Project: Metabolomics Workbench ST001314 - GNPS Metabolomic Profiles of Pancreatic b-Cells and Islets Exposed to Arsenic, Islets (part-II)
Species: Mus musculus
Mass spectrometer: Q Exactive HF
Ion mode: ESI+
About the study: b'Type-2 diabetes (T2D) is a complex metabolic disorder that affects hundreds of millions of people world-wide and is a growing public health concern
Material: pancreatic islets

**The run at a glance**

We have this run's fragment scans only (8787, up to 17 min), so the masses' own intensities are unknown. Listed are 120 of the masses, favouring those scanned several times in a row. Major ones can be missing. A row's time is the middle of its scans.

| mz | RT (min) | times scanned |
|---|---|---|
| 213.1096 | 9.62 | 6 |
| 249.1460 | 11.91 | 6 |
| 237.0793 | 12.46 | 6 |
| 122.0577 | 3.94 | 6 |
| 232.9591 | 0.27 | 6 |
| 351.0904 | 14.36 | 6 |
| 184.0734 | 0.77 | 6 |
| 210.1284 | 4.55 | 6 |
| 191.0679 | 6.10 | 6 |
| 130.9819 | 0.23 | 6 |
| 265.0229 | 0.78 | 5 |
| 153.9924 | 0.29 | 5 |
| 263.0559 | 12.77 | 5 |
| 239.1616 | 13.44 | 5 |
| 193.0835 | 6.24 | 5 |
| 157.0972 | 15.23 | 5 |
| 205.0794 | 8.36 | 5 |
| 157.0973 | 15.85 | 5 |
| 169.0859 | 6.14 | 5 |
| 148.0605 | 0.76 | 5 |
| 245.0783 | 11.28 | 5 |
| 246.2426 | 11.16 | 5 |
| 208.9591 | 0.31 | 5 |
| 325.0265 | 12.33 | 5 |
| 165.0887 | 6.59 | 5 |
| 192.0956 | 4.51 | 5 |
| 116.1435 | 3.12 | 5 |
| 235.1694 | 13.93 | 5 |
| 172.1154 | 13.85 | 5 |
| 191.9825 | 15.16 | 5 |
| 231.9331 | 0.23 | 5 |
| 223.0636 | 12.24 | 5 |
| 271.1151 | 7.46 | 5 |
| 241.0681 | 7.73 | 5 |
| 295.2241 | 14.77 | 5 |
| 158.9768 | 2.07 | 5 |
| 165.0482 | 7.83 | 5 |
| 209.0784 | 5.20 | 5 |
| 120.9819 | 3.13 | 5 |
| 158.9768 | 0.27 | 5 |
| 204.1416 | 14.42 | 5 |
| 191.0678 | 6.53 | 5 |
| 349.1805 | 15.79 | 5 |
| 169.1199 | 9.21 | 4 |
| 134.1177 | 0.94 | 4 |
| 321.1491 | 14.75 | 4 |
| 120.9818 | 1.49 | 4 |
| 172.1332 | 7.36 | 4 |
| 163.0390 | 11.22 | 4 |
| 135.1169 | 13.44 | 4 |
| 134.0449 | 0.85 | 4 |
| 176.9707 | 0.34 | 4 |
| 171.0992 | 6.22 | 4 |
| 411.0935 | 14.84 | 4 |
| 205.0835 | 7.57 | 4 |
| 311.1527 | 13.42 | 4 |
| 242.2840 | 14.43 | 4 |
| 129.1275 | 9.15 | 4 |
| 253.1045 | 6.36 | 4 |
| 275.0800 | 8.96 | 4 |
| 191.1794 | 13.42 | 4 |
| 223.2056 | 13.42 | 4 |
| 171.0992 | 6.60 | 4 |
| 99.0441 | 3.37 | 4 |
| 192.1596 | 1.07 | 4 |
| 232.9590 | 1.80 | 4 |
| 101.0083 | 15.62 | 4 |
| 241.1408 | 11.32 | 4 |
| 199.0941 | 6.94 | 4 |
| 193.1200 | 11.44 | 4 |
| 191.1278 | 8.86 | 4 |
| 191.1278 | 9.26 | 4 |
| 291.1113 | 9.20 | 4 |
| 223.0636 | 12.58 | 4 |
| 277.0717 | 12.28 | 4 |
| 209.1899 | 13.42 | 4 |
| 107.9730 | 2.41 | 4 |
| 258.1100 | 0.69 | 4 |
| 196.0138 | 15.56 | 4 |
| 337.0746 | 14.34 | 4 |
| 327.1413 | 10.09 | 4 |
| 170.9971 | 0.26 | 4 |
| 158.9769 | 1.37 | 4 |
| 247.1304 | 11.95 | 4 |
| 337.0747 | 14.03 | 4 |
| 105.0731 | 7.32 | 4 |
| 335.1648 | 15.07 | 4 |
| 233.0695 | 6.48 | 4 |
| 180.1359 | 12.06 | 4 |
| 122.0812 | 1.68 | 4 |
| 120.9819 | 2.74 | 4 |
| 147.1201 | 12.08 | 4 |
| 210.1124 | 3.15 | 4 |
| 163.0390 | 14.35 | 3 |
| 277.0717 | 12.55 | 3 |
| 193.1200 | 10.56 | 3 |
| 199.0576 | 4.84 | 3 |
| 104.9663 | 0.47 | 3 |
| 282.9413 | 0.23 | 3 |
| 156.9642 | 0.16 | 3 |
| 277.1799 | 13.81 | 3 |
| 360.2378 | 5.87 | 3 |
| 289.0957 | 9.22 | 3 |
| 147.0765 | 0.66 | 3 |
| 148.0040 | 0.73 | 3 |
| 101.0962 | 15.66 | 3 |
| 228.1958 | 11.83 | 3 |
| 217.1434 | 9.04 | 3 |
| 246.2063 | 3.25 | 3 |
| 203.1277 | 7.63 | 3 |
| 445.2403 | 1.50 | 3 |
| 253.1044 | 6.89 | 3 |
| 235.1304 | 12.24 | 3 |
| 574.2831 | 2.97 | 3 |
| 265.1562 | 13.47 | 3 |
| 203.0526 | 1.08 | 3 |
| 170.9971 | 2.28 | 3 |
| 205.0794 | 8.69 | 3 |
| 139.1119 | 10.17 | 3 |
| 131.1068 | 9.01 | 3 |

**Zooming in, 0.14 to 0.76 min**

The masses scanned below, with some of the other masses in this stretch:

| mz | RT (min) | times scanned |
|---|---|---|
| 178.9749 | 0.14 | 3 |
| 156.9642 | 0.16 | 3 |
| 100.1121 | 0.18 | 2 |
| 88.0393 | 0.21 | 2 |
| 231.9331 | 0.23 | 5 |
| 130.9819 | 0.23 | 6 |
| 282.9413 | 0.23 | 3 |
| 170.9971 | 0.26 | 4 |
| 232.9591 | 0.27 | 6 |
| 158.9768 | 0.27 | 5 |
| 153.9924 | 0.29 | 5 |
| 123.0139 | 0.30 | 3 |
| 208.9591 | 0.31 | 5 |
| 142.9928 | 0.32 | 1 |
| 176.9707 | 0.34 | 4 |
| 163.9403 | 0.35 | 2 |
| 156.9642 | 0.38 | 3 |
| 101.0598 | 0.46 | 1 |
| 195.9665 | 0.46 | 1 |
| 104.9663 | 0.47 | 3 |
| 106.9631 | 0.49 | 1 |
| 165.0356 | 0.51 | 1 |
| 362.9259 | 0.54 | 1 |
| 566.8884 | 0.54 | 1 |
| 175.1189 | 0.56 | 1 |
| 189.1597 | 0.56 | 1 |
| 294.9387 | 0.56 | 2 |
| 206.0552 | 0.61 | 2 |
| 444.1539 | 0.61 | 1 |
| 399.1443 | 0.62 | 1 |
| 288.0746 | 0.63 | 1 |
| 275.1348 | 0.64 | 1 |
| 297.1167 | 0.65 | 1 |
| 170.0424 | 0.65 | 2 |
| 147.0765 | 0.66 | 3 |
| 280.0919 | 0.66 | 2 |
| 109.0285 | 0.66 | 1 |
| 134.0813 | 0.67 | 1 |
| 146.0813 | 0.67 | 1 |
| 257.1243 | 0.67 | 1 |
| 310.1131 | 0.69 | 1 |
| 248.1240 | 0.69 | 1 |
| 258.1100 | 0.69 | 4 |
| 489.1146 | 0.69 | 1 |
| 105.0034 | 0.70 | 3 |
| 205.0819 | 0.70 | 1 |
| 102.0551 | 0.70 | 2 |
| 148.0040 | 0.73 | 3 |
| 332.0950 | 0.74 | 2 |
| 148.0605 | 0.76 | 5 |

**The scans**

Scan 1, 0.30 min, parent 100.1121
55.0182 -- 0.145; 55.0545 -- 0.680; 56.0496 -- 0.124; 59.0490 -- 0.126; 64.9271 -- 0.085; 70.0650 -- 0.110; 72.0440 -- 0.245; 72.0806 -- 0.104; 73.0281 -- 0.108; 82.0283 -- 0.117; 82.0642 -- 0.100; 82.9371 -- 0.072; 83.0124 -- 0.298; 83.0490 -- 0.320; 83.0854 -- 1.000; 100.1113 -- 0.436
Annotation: C6H14N+; most likely C6H13N as [M+H]+. No structure assigned. Estimated probability 0.97. Likely class: Organonitrogen compounds.
Structure candidates for C6H13N [M+H]+, most likely first:
  Cyclohexylamine, NC1CCCCC1, p=0.40
  not listed, p=0.60
Peaks:
  55.0545: C4H7+ (C2H7N lost)
  56.0496: C3H6N+ (C3H8 lost)
  70.0650: C4H8N+ (C2H6 lost)
  72.0806: C4H10N+ (C2H4 lost)
  83.0854: C6H11+ (NH3 lost)
  100.1113: C6H14N+ precursor

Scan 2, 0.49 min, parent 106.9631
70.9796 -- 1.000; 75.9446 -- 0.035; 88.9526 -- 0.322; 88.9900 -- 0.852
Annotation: Reads as inorganic or metal-containing ion. Estimated probability 0.65.

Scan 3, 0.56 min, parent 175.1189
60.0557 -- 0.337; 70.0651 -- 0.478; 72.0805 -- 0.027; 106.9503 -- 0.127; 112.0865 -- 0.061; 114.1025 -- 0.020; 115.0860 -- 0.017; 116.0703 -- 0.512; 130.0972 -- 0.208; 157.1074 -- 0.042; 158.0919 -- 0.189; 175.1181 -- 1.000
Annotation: Neutral formula C6H14N4O2 ([M+H]+); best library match Arginine, SMILES N(CCCC(N)C(=O)O)C(=N)N. No standard was run, so an isomer is possible.
Peaks:
  70.0651: C4H8N+ (C2H7N3O2 lost)
  72.0805: C4H10N+ (C2H5N3O2 lost)
  112.0865: C5H10N3+ (CH5NO2 lost)
  114.1025: C5H12N3+ (CH3NO2 lost)
  115.0860: C5H11N2O+ (CH4N2O lost)
  116.0703: C5H10NO2+ (*CCCC(N)C(=O)O)
  130.0972: C5H12N3O+ (CH3NO lost)
  157.1074: C6H13N4O+ (H2O lost)
  158.0919: C6H12N3O2+ (NH3 lost)
  175.1181: C6H15N4O2+ precursor

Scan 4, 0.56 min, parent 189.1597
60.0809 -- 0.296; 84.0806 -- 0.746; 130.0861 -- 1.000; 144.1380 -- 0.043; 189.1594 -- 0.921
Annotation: Neutral formula C9H20N2O2 ([M+H]+); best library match Nepsilon,nepsilon,nepsilon-trimethyllysine, SMILES C[N+](C)(C)CCCCC(N)C(=O)[O-]. Class: Carboxylic acids and derivatives.
Peaks:
  60.0809: C3H10N+ protonated trimethylamine
  84.0806: C5H10N+ (C4H11NO2 lost)
  130.0861: C6H12NO2+ (C3H9N lost)
  144.1380: C8H18NO+ (CH3NO lost)
  189.1594: C9H21N2O2+ precursor

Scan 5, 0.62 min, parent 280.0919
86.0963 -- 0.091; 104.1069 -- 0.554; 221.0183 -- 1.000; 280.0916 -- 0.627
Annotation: [M+Na]+ of C8H20NO6P: Glycero-3-phosphocholine, C[N+](C)(C)CCOP(=O)([O-])OCC(O)CO. Estimated probability 0.98. Likely class: Glycerophospholipids.
Structure candidates for C8H20NO6P [M+Na]+, most likely first:
  Glycero-3-phosphocholine, C[N+](C)(C)CCOP(=O)([O-])OCC(O)CO, p=0.98
  not listed, p=0.02
Peaks:
  86.0963: C5H12N+ (C3H8NaO6P lost)
  104.1069: C5H14NO+ choline
  221.0183: C5H11NaO6P+ (*CCOP(=O)([O-])OCC(O)CO)
  280.0916: C8H20NNaO6P+ precursor

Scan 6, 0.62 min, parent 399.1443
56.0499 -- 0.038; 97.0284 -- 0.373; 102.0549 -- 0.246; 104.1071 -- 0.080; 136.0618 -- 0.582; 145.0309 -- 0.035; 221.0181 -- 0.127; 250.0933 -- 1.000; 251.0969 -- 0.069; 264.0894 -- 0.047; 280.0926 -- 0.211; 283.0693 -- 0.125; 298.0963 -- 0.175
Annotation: C15H23N6O5S+; most likely C15H23N6O5S as [M]+. No structure assigned. Estimated probability 0.77. Likely class: 5'-deoxyribonucleosides.
Structure candidates for C15H23N6O5S [M+H]+, most likely first:
  S-adenosyl-L-methionine, C[S+](CCC(N)C(=O)O)CC1OC(n2cnc3c(N)ncnc32)C(O)C1O, p=0.22
  not listed, p=0.78
Peaks:
  97.0284: C5H5O2+
  102.0549: C4H8NO2+
  104.1071: C5H14NO+
  136.0618: C5H6N5+
  250.0933: C10H12N5O3+ (C5H11NO2S lost)
  264.0894: C10H18NO5S+ (C5H5N5 lost)
  280.0926: C12H14N3O5+ (C3H9N3S lost)
  298.0963: C11H16N5O3S+ (C4H7NO2 lost)

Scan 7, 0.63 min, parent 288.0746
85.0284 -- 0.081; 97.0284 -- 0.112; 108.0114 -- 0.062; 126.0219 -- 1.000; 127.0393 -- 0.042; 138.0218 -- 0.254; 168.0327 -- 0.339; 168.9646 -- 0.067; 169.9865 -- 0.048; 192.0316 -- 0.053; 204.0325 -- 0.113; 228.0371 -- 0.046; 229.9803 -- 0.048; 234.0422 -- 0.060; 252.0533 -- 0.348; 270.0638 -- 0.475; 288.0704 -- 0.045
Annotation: Level 3: related to the [M+H]+ ion of a known compound, O=S(=O)(O)CCNCC(O)C(O)C(O)CO, with +CO (+27.9949 Da). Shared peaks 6, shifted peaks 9. Ion C8H18NO8S+, neutral C8H17NO8S. The formula is firmer than the structure.
Peaks:
  97.0284: C5H5O2+
  108.0114: C2H6NO2S+ (C6H12O6 lost)
  126.0219: C2H8NO3S+ (C6H10O5 lost)
  127.0393: C6H7O3+
  138.0218: C3H8NO3S+ (C5H10O5 lost)
  168.0327: C4H10NO4S+ (C4H8O4 lost)
  192.0316: C6H10NO4S+
  204.0325: C7H10NO4S+
  234.0422: C8H12NO5S+ (3 H2O lost)
  252.0533: C8H14NO6S+ (2 H2O lost)
  270.0638: C8H16NO7S+ (H2O lost)

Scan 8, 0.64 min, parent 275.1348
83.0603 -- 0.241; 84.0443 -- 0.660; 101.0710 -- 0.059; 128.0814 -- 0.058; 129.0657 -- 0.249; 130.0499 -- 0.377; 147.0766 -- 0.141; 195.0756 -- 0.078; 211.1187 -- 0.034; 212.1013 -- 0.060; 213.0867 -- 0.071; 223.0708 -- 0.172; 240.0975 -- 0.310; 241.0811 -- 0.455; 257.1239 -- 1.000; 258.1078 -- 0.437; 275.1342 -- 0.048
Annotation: Tentatively H-Gln-Gln-OH, NC(=O)CCC(N)C(=O)NC(CCC(N)=O)C(=O)O or a related isomer (C10H18N4O5, [M+H]+). Estimated probability 0.50. Likely class: Carboxylic acids and derivatives.
Structure candidates for C10H18N4O5 [M+H]+, most likely first:
  H-Gln-Gln-OH, NC(=O)CCC(N)C(=O)NC(CCC(N)=O)C(=O)O, p=0.42
  not listed, p=0.58
Peaks:
  83.0603: C4H7N2+ (C6H12N2O5 lost)
  84.0443: C4H6NO+ (C6H13N3O4 lost)
  101.0710: C4H9N2O+ (C6H10N2O4 lost)
  128.0814: C5H10N3O+ (C5H9NO4 lost)
  129.0657: C5H9N2O2+ (C5H10N2O3 lost)
  130.0499: C5H8NO3+ (C5H11N3O2 lost)
  147.0766: C5H11N2O3+ (C5H8N2O2 lost)
  195.0756: C9H11N2O3+
  213.0867: C9H13N2O4+ (CH6N2O lost)
  240.0975: C10H14N3O4+ (H2O + NH3 lost)
  257.1239: C10H17N4O4+ (H2O lost)
  258.1078: C10H16N3O5+ (NH3 lost)
  275.1342: C10H19N4O5+ precursor

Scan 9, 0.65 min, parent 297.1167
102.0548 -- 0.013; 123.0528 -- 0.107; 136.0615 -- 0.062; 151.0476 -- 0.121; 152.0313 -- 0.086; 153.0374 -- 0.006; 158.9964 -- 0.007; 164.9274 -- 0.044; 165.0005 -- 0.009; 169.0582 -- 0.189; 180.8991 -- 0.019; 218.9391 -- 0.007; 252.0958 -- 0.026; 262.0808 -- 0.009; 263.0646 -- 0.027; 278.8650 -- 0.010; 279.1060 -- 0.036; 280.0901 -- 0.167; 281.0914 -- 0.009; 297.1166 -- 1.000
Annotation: Elutes with scan 8, and the two masses fit one molecule, C10H18N4O5, as [M+H]+ there and [M+Na]+ here. That would make the ion C10H18N4NaO5+.
Peaks:
  123.0528: C4H8N2NaO+ (C6H10N2O4 lost)
  151.0476: C5H8N2NaO2+ (C5H10N2O3 lost)
  152.0313: C5H7NNaO3+ (C5H11N3O2 lost)
  169.0582: C5H10N2NaO3+ (C5H8N2O2 lost)
  252.0958: C9H15N3NaO4+ (CH3NO lost)
  279.1060: C10H16N4NaO4+ (H2O lost)
  280.0901: C10H15N3NaO5+ (NH3 lost)
  297.1166: C10H18N4NaO5+ precursor

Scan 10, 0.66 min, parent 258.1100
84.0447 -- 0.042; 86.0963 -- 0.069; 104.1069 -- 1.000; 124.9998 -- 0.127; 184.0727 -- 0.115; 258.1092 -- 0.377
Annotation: Comes out with scan 5, and together they fit one molecule, C8H20NO6P, as [M+Na]+ there and [M+H]+ here. [M+H]+ of Glycero-3-phosphocholine (C8H20NO6P); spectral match. C[N+](C)(C)CCOP(=O)([O-])OCC(O)CO. (Lipids and lipid-like molecules / Glycerophospholipids).
Peaks:
  86.0963: C5H12N+ (C3H9O6P lost)
  104.1069: C5H14NO+ (C3H7O5P lost)
  124.9998: C2H6O4P+ (C6H15NO2 lost)
  184.0727: C5H15NO4P+ (C3H6O2 lost)
  258.1092: C8H21NO6P+ precursor

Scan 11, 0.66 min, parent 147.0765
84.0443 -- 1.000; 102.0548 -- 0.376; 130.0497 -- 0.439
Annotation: [M+H]+, C5H10N2O3, N=C(O)CCC(N)C(=O)O, Glutamine [level 2]. Belongs to Organic acids and derivatives / Carboxylic acids and derivatives.
Peaks:
  84.0443: C4H6NO+ (CH5NO2 lost)
  102.0548: C4H8NO2+ (CH3NO lost)
  130.0497: C5H8NO3+ (NH3 lost)

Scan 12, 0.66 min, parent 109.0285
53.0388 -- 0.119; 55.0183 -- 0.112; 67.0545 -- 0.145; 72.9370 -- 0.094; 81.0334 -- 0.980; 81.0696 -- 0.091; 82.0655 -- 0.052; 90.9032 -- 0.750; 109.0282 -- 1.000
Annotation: Ion formula C6H5O2+; adduct and structure open. Estimated probability 0.96.
Peaks:
  53.0388: C4H5+ (C2O2 lost)
  55.0183: C3H3O+ (C3H2O lost)
  81.0334: C5H5O+ (CO lost)
  109.0282: C6H5O2+ precursor

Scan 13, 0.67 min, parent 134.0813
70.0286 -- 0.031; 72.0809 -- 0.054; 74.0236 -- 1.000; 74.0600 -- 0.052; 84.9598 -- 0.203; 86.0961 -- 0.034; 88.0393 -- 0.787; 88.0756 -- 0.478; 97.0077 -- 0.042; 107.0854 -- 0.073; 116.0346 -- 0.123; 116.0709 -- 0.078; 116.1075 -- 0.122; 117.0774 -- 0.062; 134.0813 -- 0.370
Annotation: C5H12NO3+; most likely C5H11NO3 as [M+H]+. No structure assigned. Estimated probability 0.99. Likely class: Carboxylic acids and derivatives.
Structure candidates for C5H11NO3 [M+H]+, most likely first:
  2-amino-4-hydroxypentanoic acid, CC(O)CC(N)C(=O)O, p=0.21
  not listed, p=0.79
Peaks:
  72.0809: C4H10N+ (CH2O3 lost)
  74.0236: C2H4NO2+ (C3H8O lost)
  74.0600: C3H8NO+ (C2H4O2 lost)
  88.0393: C3H6NO2+ (C2H6O lost)
  88.0756: C4H10NO+ (CH2O2 lost)
  116.0709: C5H10NO2+ (H2O lost)
  134.0813: C5H12NO3+ precursor

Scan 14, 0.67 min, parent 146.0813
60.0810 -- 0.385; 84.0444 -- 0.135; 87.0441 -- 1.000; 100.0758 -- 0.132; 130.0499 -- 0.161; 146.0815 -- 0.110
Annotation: C6H12NO3+; most likely C6H11NO3 as [M+H]+. No structure assigned. Estimated probability 0.85.
Peaks:
  60.0810: C3H10N+ (C3H2O3 lost)
  84.0444: C4H6NO+ (C2H6O2 lost)
  87.0441: C4H7O2+ (C2H5NO lost)
  100.0758: C5H10NO+ (CH2O2 lost)
  130.0499: C5H8NO3+ (CH4 lost)
  146.0815: C6H12NO3+ precursor

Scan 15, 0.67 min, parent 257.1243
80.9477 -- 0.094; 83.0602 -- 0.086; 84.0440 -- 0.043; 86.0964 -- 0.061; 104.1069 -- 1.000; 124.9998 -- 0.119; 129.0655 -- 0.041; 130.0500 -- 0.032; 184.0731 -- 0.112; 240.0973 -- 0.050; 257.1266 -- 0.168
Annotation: Ion formula C10H17N4O4+; adduct and structure open. This ion alone may not settle the call. Estimated probability 0.98.
Peaks:
  83.0602: C4H7N2+ (C6H10N2O4 lost)
  84.0440: C4H6NO+ (C6H11N3O3 lost)
  86.0964: C5H12N+ (C5H5N3O4 lost)
  104.1069: C5H14NO+ (C5H3N3O3 lost)
  129.0655: C5H9N2O2+ (C5H8N2O2 lost)
  240.0973: C10H14N3O4+ (NH3 lost)
  257.1266: C10H17N4O4+ precursor

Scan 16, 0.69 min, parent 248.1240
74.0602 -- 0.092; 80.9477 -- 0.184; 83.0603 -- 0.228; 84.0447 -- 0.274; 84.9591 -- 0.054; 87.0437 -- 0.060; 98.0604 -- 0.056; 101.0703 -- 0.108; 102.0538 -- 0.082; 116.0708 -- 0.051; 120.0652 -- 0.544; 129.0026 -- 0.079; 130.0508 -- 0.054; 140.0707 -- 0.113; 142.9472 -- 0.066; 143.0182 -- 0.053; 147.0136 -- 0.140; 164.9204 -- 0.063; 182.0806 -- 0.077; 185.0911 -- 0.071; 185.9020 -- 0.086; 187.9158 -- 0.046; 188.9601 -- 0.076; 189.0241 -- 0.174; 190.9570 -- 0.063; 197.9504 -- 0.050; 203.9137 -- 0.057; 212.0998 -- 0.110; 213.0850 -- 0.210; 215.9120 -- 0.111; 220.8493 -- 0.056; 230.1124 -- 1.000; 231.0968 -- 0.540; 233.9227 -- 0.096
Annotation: C9H18N3O5+; most likely C9H17N3O5 as [M+H]+. No structure assigned. Estimated probability 0.99.
Structure candidates for C9H17N3O5 [M+H]+, most likely first:
  Glutaminyl-threonine, CC(O)C(NC(=O)C(N)CCC(N)=O)C(=O)O, p=0.35
  not listed, p=0.65
Peaks:
  74.0602: C3H8NO+ (C6H10N2O4 lost)
  83.0603: C4H7N2+ (C5H11NO5 lost)
  84.0447: C4H6NO+ (C5H12N2O4 lost)
  87.0437: C4H7O2+ (C5H11N3O3 lost)
  98.0604: C5H8NO+ (C4H10N2O4 lost)
  101.0703: C4H9N2O+ (C5H9NO4 lost)
  116.0708: C5H10NO2+ (C4H8N2O3 lost)
  120.0652: C4H10NO3+ (C5H8N2O2 lost)
  140.0707: C7H10NO2+ (C2H8N2O3 lost)
  185.0911: C8H13N2O3+ (CH5NO2 lost)
  230.1124: C9H16N3O4+ (H2O lost)
  231.0968: C9H15N2O5+ (NH3 lost)

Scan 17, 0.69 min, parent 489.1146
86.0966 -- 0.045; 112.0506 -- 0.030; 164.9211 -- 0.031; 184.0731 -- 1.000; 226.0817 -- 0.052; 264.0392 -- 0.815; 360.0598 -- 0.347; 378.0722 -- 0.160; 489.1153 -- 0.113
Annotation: C14H26N4O11P2, seen as [M+H]+. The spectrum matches Citicoline, [N+](C)(C)(C)CCOP(=O)([O-])OP(=O)(O)OCC1OC(n2ccc(N)nc2=O)C(O)C1O (MSI level 2).
Peaks:
  86.0966: C5H12N+
  112.0506: C4H6N3O+ (*n1ccc(N)nc1=O)
  184.0731: C5H15NO4P+ phosphocholine head group
  226.0817: C9H12N3O4+ (*CC1OC(n2ccc(N)nc2=O)C(O)C1O)
  360.0598: C10H20NO9P2+ (C4H7N3O2 lost)
  489.1153: C14H27N4O11P2+ precursor

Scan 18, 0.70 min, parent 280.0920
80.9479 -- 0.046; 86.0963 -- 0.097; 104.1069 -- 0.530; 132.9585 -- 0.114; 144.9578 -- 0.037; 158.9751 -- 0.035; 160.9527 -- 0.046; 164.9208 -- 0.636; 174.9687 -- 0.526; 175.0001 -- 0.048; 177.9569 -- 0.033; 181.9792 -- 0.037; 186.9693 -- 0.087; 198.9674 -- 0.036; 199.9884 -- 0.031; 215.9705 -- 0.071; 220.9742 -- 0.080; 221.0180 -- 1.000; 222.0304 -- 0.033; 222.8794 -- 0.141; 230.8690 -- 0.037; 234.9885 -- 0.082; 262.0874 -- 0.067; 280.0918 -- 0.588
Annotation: [M+Na]+ of C8H20NO6P; best candidate, uncertain: Glycero-3-phosphocholine, C[N+](C)(C)CCOP(=O)([O-])OCC(O)CO. Estimated probability 0.58. Likely class: Glycerophospholipids.
Structure candidates for C8H20NO6P [M+Na]+, most likely first:
  Glycero-3-phosphocholine, C[N+](C)(C)CCOP(=O)([O-])OCC(O)CO, p=0.58
  beta-glycerylphosphocholine, C[N+](C)(C)CCOP(=O)([O-])OC(CO)CO, p=0.06
  not listed, p=0.36
Peaks:
  86.0963: C5H12N+ (C3H8NaO6P lost)
  104.1069: C5H14NO+ (C3H6NaO5P lost)
  221.0180: C5H11NaO6P+ (C3H9N lost)
  280.0918: C8H20NNaO6P+ precursor

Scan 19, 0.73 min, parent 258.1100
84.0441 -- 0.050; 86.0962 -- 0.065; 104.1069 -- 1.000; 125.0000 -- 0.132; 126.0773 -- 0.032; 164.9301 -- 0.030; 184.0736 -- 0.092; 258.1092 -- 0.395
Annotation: Elutes with scan 5, and the two masses fit one molecule, C8H20NO6P, as [M+Na]+ there and [M+H]+ here. Neutral formula C8H20NO6P ([M+H]+); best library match Glycero-3-phosphocholine, SMILES C[N+](C)(C)CCOP(=O)([O-])OCC(O)CO. Class: Lipids and lipid-like molecules > Glycerophospholipids.
Peaks:
  86.0962: C5H12N+ (C3H9O6P lost)
  104.1069: C5H14NO+ (C3H7O5P lost)
  125.0000: C2H6O4P+ (C6H15NO2 lost)
  184.0736: C5H15NO4P+ (C3H6O2 lost)
  258.1092: C8H21NO6P+ precursor

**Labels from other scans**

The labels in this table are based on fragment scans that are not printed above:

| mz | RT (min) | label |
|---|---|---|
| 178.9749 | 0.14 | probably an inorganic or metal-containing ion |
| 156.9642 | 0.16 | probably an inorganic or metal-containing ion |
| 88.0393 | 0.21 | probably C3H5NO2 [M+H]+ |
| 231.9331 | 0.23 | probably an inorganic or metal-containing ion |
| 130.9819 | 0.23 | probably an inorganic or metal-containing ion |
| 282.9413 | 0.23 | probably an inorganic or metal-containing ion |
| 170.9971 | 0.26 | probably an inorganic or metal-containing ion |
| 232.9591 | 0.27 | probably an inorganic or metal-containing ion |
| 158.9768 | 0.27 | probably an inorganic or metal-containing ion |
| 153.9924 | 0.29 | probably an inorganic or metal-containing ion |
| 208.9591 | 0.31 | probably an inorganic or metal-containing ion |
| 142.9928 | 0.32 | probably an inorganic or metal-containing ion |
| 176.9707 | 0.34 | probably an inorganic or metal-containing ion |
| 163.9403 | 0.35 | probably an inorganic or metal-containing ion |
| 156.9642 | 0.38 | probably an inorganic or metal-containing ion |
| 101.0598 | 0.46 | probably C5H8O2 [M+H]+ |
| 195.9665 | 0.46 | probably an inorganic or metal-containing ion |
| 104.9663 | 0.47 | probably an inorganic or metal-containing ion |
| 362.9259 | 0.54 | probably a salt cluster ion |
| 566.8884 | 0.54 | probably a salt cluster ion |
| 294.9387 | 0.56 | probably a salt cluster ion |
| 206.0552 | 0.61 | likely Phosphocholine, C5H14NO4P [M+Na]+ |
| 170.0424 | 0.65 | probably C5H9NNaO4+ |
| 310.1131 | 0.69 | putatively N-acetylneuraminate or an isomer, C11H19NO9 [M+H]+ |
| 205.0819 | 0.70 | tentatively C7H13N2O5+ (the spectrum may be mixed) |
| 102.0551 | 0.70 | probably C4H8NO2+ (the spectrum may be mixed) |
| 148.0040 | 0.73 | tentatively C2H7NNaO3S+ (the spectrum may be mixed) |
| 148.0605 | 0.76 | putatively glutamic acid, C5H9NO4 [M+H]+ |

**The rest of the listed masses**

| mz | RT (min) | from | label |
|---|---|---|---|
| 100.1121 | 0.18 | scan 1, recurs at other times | probably C6H13N [M+H]+ (perhaps background, or a peak's tail) |
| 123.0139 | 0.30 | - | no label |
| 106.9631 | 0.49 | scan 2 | probably an inorganic or metal-containing ion |
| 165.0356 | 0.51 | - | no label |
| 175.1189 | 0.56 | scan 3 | putatively Arginine, C6H14N4O2 [M+H]+ |
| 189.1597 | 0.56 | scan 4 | putatively Nepsilon,nepsilon,nepsilon-trimethyllysine, C9H20N2O2 [M+H]+ |
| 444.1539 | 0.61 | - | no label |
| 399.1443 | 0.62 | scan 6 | probably C15H23N6O5S [M]+ |
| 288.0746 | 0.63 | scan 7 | probably C8H17NO8S [M+H]+ |
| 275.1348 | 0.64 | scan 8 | tentatively H-Gln-Gln-OH or an isomer, C10H18N4O5 [M+H]+ |
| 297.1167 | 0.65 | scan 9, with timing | probably [M+Na]+ of the molecule that gives 275.1348 (tentatively H-Gln-Gln-OH or an isomer) |
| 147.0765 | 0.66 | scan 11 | putatively Glutamine, C5H10N2O3 [M+H]+ |
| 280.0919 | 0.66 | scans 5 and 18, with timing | probably [M+Na]+ of the molecule that gives 258.1100 (putatively Glycero-3-phosphocholine) |
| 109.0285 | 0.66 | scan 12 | C6H5O2+ |
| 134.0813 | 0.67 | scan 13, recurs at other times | probably C5H11NO3 [M+H]+ (perhaps background, or a peak's tail) |
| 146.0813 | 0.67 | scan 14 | probably C6H11NO3 [M+H]+ |
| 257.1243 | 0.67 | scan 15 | probably C10H17N4O4+ |
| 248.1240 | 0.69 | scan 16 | probably C9H17N3O5 [M+H]+ |
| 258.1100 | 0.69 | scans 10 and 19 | putatively Glycero-3-phosphocholine, C8H20NO6P [M+H]+ |
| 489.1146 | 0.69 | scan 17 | putatively Citicoline, C14H26N4O11P2 [M+H]+ |
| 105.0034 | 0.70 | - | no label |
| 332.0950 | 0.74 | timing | probably [M+Na]+ of the molecule that gives 310.1131 (putatively N-acetylneuraminate or an isomer) |

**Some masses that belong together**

- At 0.64 min, 2 masses probably come from one molecule, tentatively H-Gln-Gln-OH or an isomer (C10H18N4O5): 275.1348 [M+H]+ and 297.1167 [M+Na]+.
- At 0.69 min, 2 masses probably come from one molecule, putatively N-acetylneuraminate or an isomer (C11H19NO9): 310.1131 [M+H]+ and 332.0950 [M+Na]+.
- At 0.69 min, 2 masses probably come from one molecule, putatively Glycero-3-phosphocholine (C8H20NO6P): 258.1100 [M+H]+ and 280.0919 [M+Na]+.